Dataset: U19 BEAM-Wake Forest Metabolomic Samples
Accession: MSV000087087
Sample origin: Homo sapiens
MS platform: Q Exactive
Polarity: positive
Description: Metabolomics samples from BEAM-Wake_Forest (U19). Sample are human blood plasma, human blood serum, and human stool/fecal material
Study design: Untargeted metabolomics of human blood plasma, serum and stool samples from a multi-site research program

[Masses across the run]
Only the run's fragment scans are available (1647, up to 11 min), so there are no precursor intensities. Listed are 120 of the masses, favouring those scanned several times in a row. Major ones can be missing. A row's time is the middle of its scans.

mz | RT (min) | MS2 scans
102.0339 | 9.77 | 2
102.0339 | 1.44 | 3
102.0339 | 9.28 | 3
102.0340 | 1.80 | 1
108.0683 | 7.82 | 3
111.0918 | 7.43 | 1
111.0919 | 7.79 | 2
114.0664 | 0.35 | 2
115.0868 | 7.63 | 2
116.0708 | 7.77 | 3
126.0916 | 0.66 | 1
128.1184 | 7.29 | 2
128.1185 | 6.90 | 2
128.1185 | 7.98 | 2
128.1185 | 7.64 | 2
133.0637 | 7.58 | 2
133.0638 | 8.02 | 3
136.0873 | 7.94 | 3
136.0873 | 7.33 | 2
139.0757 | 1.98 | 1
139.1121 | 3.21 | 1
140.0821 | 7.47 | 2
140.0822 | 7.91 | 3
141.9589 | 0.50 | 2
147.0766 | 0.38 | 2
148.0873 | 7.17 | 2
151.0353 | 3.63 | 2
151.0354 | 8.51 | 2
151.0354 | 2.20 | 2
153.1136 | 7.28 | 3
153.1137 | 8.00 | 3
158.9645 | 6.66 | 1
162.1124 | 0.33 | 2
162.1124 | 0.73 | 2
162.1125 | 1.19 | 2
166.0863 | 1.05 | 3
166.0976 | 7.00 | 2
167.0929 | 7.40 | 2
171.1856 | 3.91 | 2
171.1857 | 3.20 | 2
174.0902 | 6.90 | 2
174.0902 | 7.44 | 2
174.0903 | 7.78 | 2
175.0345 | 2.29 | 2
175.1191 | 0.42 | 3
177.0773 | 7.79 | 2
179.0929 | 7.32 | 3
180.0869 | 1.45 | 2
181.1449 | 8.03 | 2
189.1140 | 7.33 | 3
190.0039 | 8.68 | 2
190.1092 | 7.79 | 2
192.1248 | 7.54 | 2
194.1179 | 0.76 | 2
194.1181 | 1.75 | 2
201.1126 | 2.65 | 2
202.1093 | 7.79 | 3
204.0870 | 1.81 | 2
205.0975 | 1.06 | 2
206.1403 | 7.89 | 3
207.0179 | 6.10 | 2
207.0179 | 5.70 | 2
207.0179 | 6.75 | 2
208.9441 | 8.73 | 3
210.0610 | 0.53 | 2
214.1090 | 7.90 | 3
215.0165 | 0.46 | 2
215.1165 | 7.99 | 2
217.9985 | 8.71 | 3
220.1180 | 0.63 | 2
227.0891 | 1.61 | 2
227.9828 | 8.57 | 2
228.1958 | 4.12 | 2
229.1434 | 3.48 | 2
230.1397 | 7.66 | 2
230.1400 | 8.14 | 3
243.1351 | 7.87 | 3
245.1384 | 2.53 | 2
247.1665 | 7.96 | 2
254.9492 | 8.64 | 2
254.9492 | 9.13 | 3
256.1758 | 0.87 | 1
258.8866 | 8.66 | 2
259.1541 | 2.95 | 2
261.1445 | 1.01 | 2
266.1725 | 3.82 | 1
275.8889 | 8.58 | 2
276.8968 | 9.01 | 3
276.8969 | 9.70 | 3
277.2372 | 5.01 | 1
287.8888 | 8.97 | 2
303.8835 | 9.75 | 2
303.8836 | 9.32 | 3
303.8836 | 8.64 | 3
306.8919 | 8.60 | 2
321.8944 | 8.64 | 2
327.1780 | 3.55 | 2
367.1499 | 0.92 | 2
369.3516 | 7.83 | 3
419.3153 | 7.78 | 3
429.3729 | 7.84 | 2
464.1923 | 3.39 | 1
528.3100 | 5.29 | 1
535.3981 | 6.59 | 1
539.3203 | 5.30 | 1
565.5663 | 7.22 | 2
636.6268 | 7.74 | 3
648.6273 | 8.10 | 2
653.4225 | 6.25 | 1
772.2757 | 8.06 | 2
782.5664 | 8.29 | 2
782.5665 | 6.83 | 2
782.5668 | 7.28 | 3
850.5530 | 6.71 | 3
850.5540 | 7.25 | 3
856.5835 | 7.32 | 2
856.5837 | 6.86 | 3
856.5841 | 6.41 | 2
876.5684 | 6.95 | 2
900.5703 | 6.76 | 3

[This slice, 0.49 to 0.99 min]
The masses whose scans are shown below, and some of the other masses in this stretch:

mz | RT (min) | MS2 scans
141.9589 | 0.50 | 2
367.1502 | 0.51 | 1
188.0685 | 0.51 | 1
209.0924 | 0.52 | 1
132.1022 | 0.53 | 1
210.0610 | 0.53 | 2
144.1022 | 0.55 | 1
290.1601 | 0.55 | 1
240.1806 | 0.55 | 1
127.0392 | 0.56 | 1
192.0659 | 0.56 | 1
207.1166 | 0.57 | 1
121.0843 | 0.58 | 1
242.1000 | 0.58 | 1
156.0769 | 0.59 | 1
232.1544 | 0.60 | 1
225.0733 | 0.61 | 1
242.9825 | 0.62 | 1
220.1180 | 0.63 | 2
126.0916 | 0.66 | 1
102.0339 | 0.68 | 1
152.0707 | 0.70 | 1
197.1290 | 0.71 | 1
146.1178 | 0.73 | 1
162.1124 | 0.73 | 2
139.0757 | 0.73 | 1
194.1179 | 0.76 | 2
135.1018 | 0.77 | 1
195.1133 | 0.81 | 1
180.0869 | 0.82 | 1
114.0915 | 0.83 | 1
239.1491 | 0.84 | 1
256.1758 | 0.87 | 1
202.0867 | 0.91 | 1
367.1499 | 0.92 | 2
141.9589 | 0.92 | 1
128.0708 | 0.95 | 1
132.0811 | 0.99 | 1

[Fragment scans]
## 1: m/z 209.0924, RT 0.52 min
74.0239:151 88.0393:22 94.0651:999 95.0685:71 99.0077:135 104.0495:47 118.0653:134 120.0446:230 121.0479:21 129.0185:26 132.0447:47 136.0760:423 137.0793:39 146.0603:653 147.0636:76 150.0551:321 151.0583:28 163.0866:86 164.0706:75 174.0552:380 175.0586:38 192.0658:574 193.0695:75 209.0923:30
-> Neutral formula C10H12N2O3 ([M+H]+); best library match Kynurenine, SMILES Nc1ccccc1C(=O)CC(N)C(=O)O. Belongs to Organic oxygen compounds / Organooxygen compounds.
Assigned peaks:
  209.0923: precursor
  192.0658: C10H10NO3+ loss of NH3
  174.0552: C10H8NO2+ loss of H2O + NH3
  164.0706: C9H10NO2+ loss of CH3NO
  163.0866: C9H11N2O+ loss of CH2O2
  150.0551: C8H8NO2+ loss of C2H5NO
  146.0603: C9H8NO+ loss of CH5NO2
  136.0760: C8H10NO+ from *CC(=O)c1ccccc1N
  132.0447: C8H6NO+ loss of C2H7NO2
  120.0446: C7H6NO+ from *C(=O)c1ccccc1N
  118.0653: C8H8N+ loss of C2H5NO3
  104.0495: C7H6N+ loss of C3H7NO3
  99.0077: C4H3O3+ loss of C6H10N2
  94.0651: C6H8N+ from *c1ccccc1N
  88.0393: C3H6NO2+ loss of C7H7NO
  74.0239: C2H4NO2+ loss of C8H9NO

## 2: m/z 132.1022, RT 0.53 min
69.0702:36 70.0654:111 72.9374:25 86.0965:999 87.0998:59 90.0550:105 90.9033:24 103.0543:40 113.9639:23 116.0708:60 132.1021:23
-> [M+H]+ of C6H13NO2; a weak lead is Leucine, CC(C)CC(N)C(=O)O or something close to it. Class: Carboxylic acids and derivatives.
Assigned peaks:
  132.1021: precursor
  116.0708: C5H10NO2+ loss of CH4
  90.0550: C3H8NO2+ loss of C3H6
  86.0965: C5H12N+ loss of CH2O2
  70.0654: C4H8N+ loss of C2H6O2

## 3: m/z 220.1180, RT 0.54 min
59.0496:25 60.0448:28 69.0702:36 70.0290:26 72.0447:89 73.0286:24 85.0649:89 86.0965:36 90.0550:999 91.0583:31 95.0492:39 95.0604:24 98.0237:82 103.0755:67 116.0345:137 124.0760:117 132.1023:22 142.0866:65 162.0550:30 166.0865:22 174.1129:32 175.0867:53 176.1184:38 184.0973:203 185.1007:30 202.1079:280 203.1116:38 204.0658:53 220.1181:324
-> [M+H]+ of pantothenic acid (C9H17NO5); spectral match. CC(C)(CO)C(O)C(=O)NCCC(=O)O.
Assigned peaks:
  220.1181: precursor
  202.1079: C9H16NO4+ loss of H2O
  184.0973: C9H14NO3+ loss of 2 H2O
  174.1129: C8H16NO3+ loss of CH2O2
  166.0865: C9H12NO2+ loss of 3 H2O
  142.0866: C7H12NO2+ loss of C2H6O3
  124.0760: C7H10NO+
  116.0345: C4H6NO3+ from *C(=O)NCCC(=O)O
  103.0755: C5H11O2+ from *C(O)C(C)(C)CO
  98.0237: C4H4NO2+
  95.0492: C6H7O+
  90.0550: C3H8NO2+ loss of C6H10O3
  86.0965: C5H12N+ loss of C4H6O5
  85.0649: C5H9O+ loss of C4H9NO4
  73.0286: C3H5O2+ loss of C6H13NO3
  72.0447: C3H6NO+ loss of C6H12O4
  70.0290: C3H4NO+ loss of C6H14O4
  69.0702: C5H9+ loss of C4H9NO5
  59.0496: C3H7O+ loss of C6H11NO4

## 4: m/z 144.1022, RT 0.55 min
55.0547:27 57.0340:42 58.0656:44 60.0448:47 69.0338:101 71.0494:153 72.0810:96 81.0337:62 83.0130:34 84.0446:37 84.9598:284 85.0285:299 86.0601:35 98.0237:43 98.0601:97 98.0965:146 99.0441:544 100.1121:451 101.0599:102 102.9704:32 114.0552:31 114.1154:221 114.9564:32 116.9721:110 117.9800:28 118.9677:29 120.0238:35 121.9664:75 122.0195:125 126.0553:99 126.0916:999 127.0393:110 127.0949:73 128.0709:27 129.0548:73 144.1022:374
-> Ion formula probably C7H14NO2+.
Assigned peaks:
  144.1022: precursor
  126.0916: C7H12NO+ loss of H2O
  101.0599: C5H9O2+ loss of C2H5N
  100.1121: C6H14N+ loss of CO2
  99.0441: C5H7O2+ loss of C2H7N
  98.0965: C6H12N+ loss of CH2O2
  98.0601: C5H8NO+ loss of C2H6O
  85.0285: C4H5O2+ loss of C3H9N
  81.0337: C5H5O+
  72.0810: C4H10N+ loss of C3H4O2
  71.0494: C4H7O+ loss of C3H7NO
  69.0338: C4H5O+ loss of C3H9NO
  60.0448: C2H6NO+ loss of C5H8O
  58.0656: C3H8N+ loss of C4H6O2
  57.0340: C3H5O+ loss of C4H9NO

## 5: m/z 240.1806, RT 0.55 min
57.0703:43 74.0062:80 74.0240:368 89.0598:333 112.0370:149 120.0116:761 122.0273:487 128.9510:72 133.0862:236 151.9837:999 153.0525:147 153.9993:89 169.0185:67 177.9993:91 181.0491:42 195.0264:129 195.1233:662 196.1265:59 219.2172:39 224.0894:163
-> Ion formula probably C10H26NO5+. Some main peaks are unassigned, so the spectrum may be mixed.

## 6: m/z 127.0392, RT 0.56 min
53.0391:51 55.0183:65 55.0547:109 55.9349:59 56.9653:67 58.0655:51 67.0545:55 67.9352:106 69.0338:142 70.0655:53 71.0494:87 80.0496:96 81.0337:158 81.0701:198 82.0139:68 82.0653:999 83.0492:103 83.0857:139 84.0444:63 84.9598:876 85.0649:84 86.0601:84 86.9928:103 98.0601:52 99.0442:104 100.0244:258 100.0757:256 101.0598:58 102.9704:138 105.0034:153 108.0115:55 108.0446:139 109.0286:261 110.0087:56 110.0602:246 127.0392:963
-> Ion formula probably C6H7O3+. This scan alone may not settle the call. Some main peaks are unassigned, so the spectrum may be mixed.

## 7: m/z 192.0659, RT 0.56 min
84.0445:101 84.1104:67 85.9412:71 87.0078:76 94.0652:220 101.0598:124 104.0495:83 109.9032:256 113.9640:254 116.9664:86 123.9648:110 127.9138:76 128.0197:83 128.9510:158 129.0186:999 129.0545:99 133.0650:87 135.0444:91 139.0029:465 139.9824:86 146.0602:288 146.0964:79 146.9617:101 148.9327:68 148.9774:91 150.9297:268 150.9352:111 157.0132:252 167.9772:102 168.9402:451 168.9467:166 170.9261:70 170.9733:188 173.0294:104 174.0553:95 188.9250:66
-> Appears at about the same time as scan 1, and the two masses fit one molecule, C10H12N2O3, as [M+H]+ there and [M+H-NH3]+ here. The ion is then C10H10NO3+.

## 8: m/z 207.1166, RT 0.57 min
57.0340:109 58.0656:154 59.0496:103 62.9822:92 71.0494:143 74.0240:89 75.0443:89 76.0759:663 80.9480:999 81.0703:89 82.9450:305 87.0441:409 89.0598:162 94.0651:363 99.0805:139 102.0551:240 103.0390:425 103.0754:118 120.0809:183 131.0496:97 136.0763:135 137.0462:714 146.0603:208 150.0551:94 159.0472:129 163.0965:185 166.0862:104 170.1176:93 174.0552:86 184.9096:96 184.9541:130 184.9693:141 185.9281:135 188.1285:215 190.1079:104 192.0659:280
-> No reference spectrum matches. Formula: undetermined. By mass alone: 103.0754 C5H11O2+, 102.0551 C4H8NO2+, 99.0805 C6H11O+, 89.0598 C4H9O2+, 87.0441 C4H7O2+, 81.0703 C6H9+, 76.0759 C3H10NO+, 75.0443 C3H7O2+, 74.0240 C2H4NO2+, 71.0494 C4H7O+, 59.0496 C3H7O+, 58.0656 C3H8N+, 57.0340 C3H5O+. Possible markers: 89.0598 (polyethylene glycol unit).

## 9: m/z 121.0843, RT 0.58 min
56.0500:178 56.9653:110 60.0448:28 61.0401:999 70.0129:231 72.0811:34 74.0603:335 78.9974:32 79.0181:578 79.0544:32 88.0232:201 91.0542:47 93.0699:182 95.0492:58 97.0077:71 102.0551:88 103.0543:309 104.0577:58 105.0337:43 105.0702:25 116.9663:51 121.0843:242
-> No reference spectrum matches. Formula: undetermined. By mass alone: 74.0603 C3H8NO+.

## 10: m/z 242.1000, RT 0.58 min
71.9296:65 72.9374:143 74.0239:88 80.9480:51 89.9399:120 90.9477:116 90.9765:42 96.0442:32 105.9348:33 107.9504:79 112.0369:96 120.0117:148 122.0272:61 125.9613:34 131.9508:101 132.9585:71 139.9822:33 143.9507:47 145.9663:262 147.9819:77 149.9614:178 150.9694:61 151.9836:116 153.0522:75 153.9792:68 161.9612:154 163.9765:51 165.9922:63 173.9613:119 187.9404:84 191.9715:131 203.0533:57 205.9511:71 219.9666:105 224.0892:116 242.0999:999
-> Comes out with scan 3, and together they fit one molecule, C9H17NO5, as [M+H]+ there and [M+Na]+ here. So this ion is probably C9H17NNaO5+.

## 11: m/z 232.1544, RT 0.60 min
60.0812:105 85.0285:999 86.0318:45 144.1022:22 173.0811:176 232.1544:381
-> C11H21NO4, seen as [M+H]+: CAR 4:0. The spectrum gives chain length, not branching or attachment site.
Assigned peaks:
  232.1544: precursor
  173.0811: C8H13O4+ loss of C3H9N
  144.1022: C7H14NO2+ loss of C4H8O2
  85.0285: C4H5O2+ loss of C7H17NO2
  60.0812: C3H10N+ loss of C8H12O4

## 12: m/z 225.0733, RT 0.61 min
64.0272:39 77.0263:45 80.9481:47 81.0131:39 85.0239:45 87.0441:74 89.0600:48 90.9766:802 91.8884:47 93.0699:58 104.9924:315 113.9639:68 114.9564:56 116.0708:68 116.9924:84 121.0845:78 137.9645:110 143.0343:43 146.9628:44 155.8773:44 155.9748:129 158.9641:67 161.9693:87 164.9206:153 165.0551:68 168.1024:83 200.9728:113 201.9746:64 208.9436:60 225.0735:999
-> Ion formula probably C9H14NaO5+. This ion alone may not settle the call. Some main peaks are unassigned, so the spectrum may be mixed.

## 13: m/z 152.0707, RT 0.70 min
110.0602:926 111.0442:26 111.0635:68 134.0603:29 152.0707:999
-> The ion is C8H10NO2+.
Assigned peaks:
  152.0707: precursor
  110.0602: C6H8NO+ loss of C2H2O

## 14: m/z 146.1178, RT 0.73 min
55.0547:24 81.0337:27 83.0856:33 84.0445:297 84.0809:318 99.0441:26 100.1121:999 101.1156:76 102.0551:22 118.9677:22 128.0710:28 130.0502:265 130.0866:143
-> The ion is C7H16NO2+. Class: Carboxylic acids and derivatives.
Assigned peaks:
  130.0866: C6H12NO2+ loss of CH4
  100.1121: C6H14N+ loss of CH2O2
  84.0809: C5H10N+ loss of C2H6O2
  84.0445: C4H6NO+

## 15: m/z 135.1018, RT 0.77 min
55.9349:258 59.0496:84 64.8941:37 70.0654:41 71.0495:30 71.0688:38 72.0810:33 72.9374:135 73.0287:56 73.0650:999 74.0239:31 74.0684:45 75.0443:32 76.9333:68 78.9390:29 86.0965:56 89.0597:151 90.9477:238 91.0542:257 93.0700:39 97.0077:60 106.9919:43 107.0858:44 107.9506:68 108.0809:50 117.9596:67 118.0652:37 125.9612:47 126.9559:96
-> C6H15O3+; most likely C6H14O3 as [M+H]+. No structure assigned. Class: Organooxygen compounds.
Assigned peaks:
  89.0597: C4H9O2+ loss of C2H6O
  73.0650: C4H9O+ loss of C2H6O2
  73.0287: C3H5O2+
  59.0496: C3H7O+ loss of C3H8O2
Chance of each structure for C6H14O3 [M+H]+:
  2-(2-Ethoxyethoxy)ethanol, CCOCCOCCO 62%
  not listed 38%

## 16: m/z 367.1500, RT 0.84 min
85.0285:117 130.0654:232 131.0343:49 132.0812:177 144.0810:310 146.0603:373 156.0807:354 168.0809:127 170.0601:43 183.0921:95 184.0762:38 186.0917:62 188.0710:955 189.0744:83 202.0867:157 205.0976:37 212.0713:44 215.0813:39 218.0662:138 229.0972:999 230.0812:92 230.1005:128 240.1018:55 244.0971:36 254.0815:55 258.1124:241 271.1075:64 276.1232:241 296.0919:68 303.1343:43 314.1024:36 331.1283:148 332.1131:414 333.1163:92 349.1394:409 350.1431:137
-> C17H22N2O7, [M+H]+: 1-beta-D-Glucopyranosyl-L-tryptophan or an isomer (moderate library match). NC(Cc1cn(C2OC(CO)C(O)C(O)C2O)c2ccccc12)C(=O)O.
Assigned peaks:
  332.1131: C17H18NO6+ loss of H2O + NH3
  314.1024: C17H16NO5+ loss of 2 H2O + NH3
  303.1343: C16H19N2O4+ loss of CH2O2 + H2O
  276.1232: C15H18NO4+ loss of C2H5NO3
  258.1124: C15H16NO3+ loss of C2H7NO4
  240.1018: C15H14NO2+
  230.0812: C13H12NO3+ loss of C4H11NO4
  229.0972: C13H13N2O2+ loss of C4H10O5
  218.0662: C8H12NO6+ loss of C9H11NO
  202.0867: C12H12NO2+ loss of C5H11NO5
  188.0710: C11H10NO2+ loss of C6H13NO5
  186.0917: C12H12NO+ loss of C5H11NO6
  184.0762: C12H10NO+ loss of C5H13NO6
  183.0921: C12H11N2+ loss of C5H12O7
  170.0601: C11H8NO+ loss of C6H15NO6
  168.0809: C12H10N+ loss of C5H13NO7
  156.0807: C11H10N+
  146.0603: C9H8NO+
  144.0810: C10H10N+
  132.0812: C9H10N+
  130.0654: C9H8N+
  85.0285: C4H5O2+

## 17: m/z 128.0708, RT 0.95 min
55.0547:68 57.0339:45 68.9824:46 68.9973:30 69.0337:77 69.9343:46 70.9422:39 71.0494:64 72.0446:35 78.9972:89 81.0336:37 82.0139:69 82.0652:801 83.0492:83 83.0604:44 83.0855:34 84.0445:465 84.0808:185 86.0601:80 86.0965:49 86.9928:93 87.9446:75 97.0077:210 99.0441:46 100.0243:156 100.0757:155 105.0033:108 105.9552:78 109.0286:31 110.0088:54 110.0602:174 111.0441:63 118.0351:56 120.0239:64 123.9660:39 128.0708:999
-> The ion is C6H10NO2+.
Assigned peaks:
  128.0708: precursor
  111.0441: C6H7O2+ loss of NH3
  110.0602: C6H8NO+ loss of H2O
  100.0757: C5H10NO+ loss of CO
  99.0441: C5H7O2+ loss of CH3N
  86.0601: C4H8NO+ loss of C2H2O
  84.0808: C5H10N+ loss of CO2
  84.0445: C4H6NO+ loss of C2H4O
  83.0492: C5H7O+ loss of CH3NO
  82.0652: C5H8N+ loss of CH2O2
  81.0336: C5H5O+ loss of CH5NO
  72.0446: C3H6NO+ loss of C3H4O
  71.0494: C4H7O+ loss of C2H3NO
  69.0337: C4H5O+ loss of C2H5NO
  57.0339: C3H5O+ loss of C3H5NO
  55.0547: C4H7+ loss of C2H3NO2

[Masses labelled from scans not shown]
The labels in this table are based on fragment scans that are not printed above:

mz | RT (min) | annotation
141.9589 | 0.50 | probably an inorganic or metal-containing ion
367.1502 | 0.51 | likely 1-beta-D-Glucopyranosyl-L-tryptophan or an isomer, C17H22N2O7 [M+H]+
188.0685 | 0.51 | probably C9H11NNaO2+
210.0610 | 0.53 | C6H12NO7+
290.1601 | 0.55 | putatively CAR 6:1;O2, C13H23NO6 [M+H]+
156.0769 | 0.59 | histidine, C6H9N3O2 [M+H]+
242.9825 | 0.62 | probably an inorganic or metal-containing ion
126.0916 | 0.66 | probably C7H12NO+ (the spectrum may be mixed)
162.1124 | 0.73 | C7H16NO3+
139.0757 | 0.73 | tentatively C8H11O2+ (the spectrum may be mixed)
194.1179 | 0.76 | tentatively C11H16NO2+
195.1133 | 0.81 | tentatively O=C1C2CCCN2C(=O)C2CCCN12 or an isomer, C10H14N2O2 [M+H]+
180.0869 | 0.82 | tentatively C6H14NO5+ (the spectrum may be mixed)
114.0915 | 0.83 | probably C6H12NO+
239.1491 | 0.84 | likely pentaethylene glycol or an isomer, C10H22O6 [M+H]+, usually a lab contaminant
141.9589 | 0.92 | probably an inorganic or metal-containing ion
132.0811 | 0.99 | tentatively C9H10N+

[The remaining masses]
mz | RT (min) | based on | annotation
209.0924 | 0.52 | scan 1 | putatively Kynurenine, C10H12N2O3 [M+H]+
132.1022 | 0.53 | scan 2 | tentatively Leucine or an isomer, C6H13NO2 [M+H]+
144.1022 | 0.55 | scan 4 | tentatively C7H14NO2+
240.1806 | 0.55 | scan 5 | tentatively C10H26NO5+ (the spectrum may be mixed)
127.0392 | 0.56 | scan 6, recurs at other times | tentatively C6H7O3+ (the spectrum may be mixed) (perhaps background, or a peak's tail)
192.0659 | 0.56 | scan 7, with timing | probably [M+H-NH3]+ of the molecule that gives 209.0924 (putatively Kynurenine)
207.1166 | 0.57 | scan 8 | not assigned
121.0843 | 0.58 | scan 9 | not assigned
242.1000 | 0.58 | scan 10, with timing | probably [M+Na]+ of the molecule that gives 220.1180 (putatively pantothenic acid)
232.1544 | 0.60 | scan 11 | putatively CAR 4:0, C11H21NO4 [M+H]+
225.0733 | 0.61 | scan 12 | tentatively C9H14NaO5+ (the spectrum may be mixed)
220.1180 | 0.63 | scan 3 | putatively pantothenic acid, C9H17NO5 [M+H]+
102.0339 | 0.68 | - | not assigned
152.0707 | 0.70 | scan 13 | C8H10NO2+
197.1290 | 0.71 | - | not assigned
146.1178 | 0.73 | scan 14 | C7H16NO2+
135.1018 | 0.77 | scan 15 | probably C6H14O3 [M+H]+
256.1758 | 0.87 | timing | probably [M+NH4]+ of the molecule that gives 239.1491 (likely pentaethylene glycol or an isomer), usually a lab contaminant
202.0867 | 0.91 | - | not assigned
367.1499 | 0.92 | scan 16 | tentatively 1-beta-D-Glucopyranosyl-L-tryptophan or an isomer, C17H22N2O7 [M+H]+
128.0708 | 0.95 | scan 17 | C6H10NO2+

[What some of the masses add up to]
- At 0.52 min, 2 masses probably come from one molecule, putatively Kynurenine (C10H12N2O3): 209.0924 [M+H]+ and 192.0659 [M+H-NH3]+.
- At 0.63 min, 2 masses probably come from one molecule, putatively pantothenic acid (C9H17NO5): 220.1180 [M+H]+ and 242.1000 [M+Na]+.
- At 0.84 min, 2 masses probably come from one molecule, likely pentaethylene glycol or an isomer (C10H22O6), usually a lab contaminant: 239.1491 [M+H]+ and 256.1758 [M+NH4]+.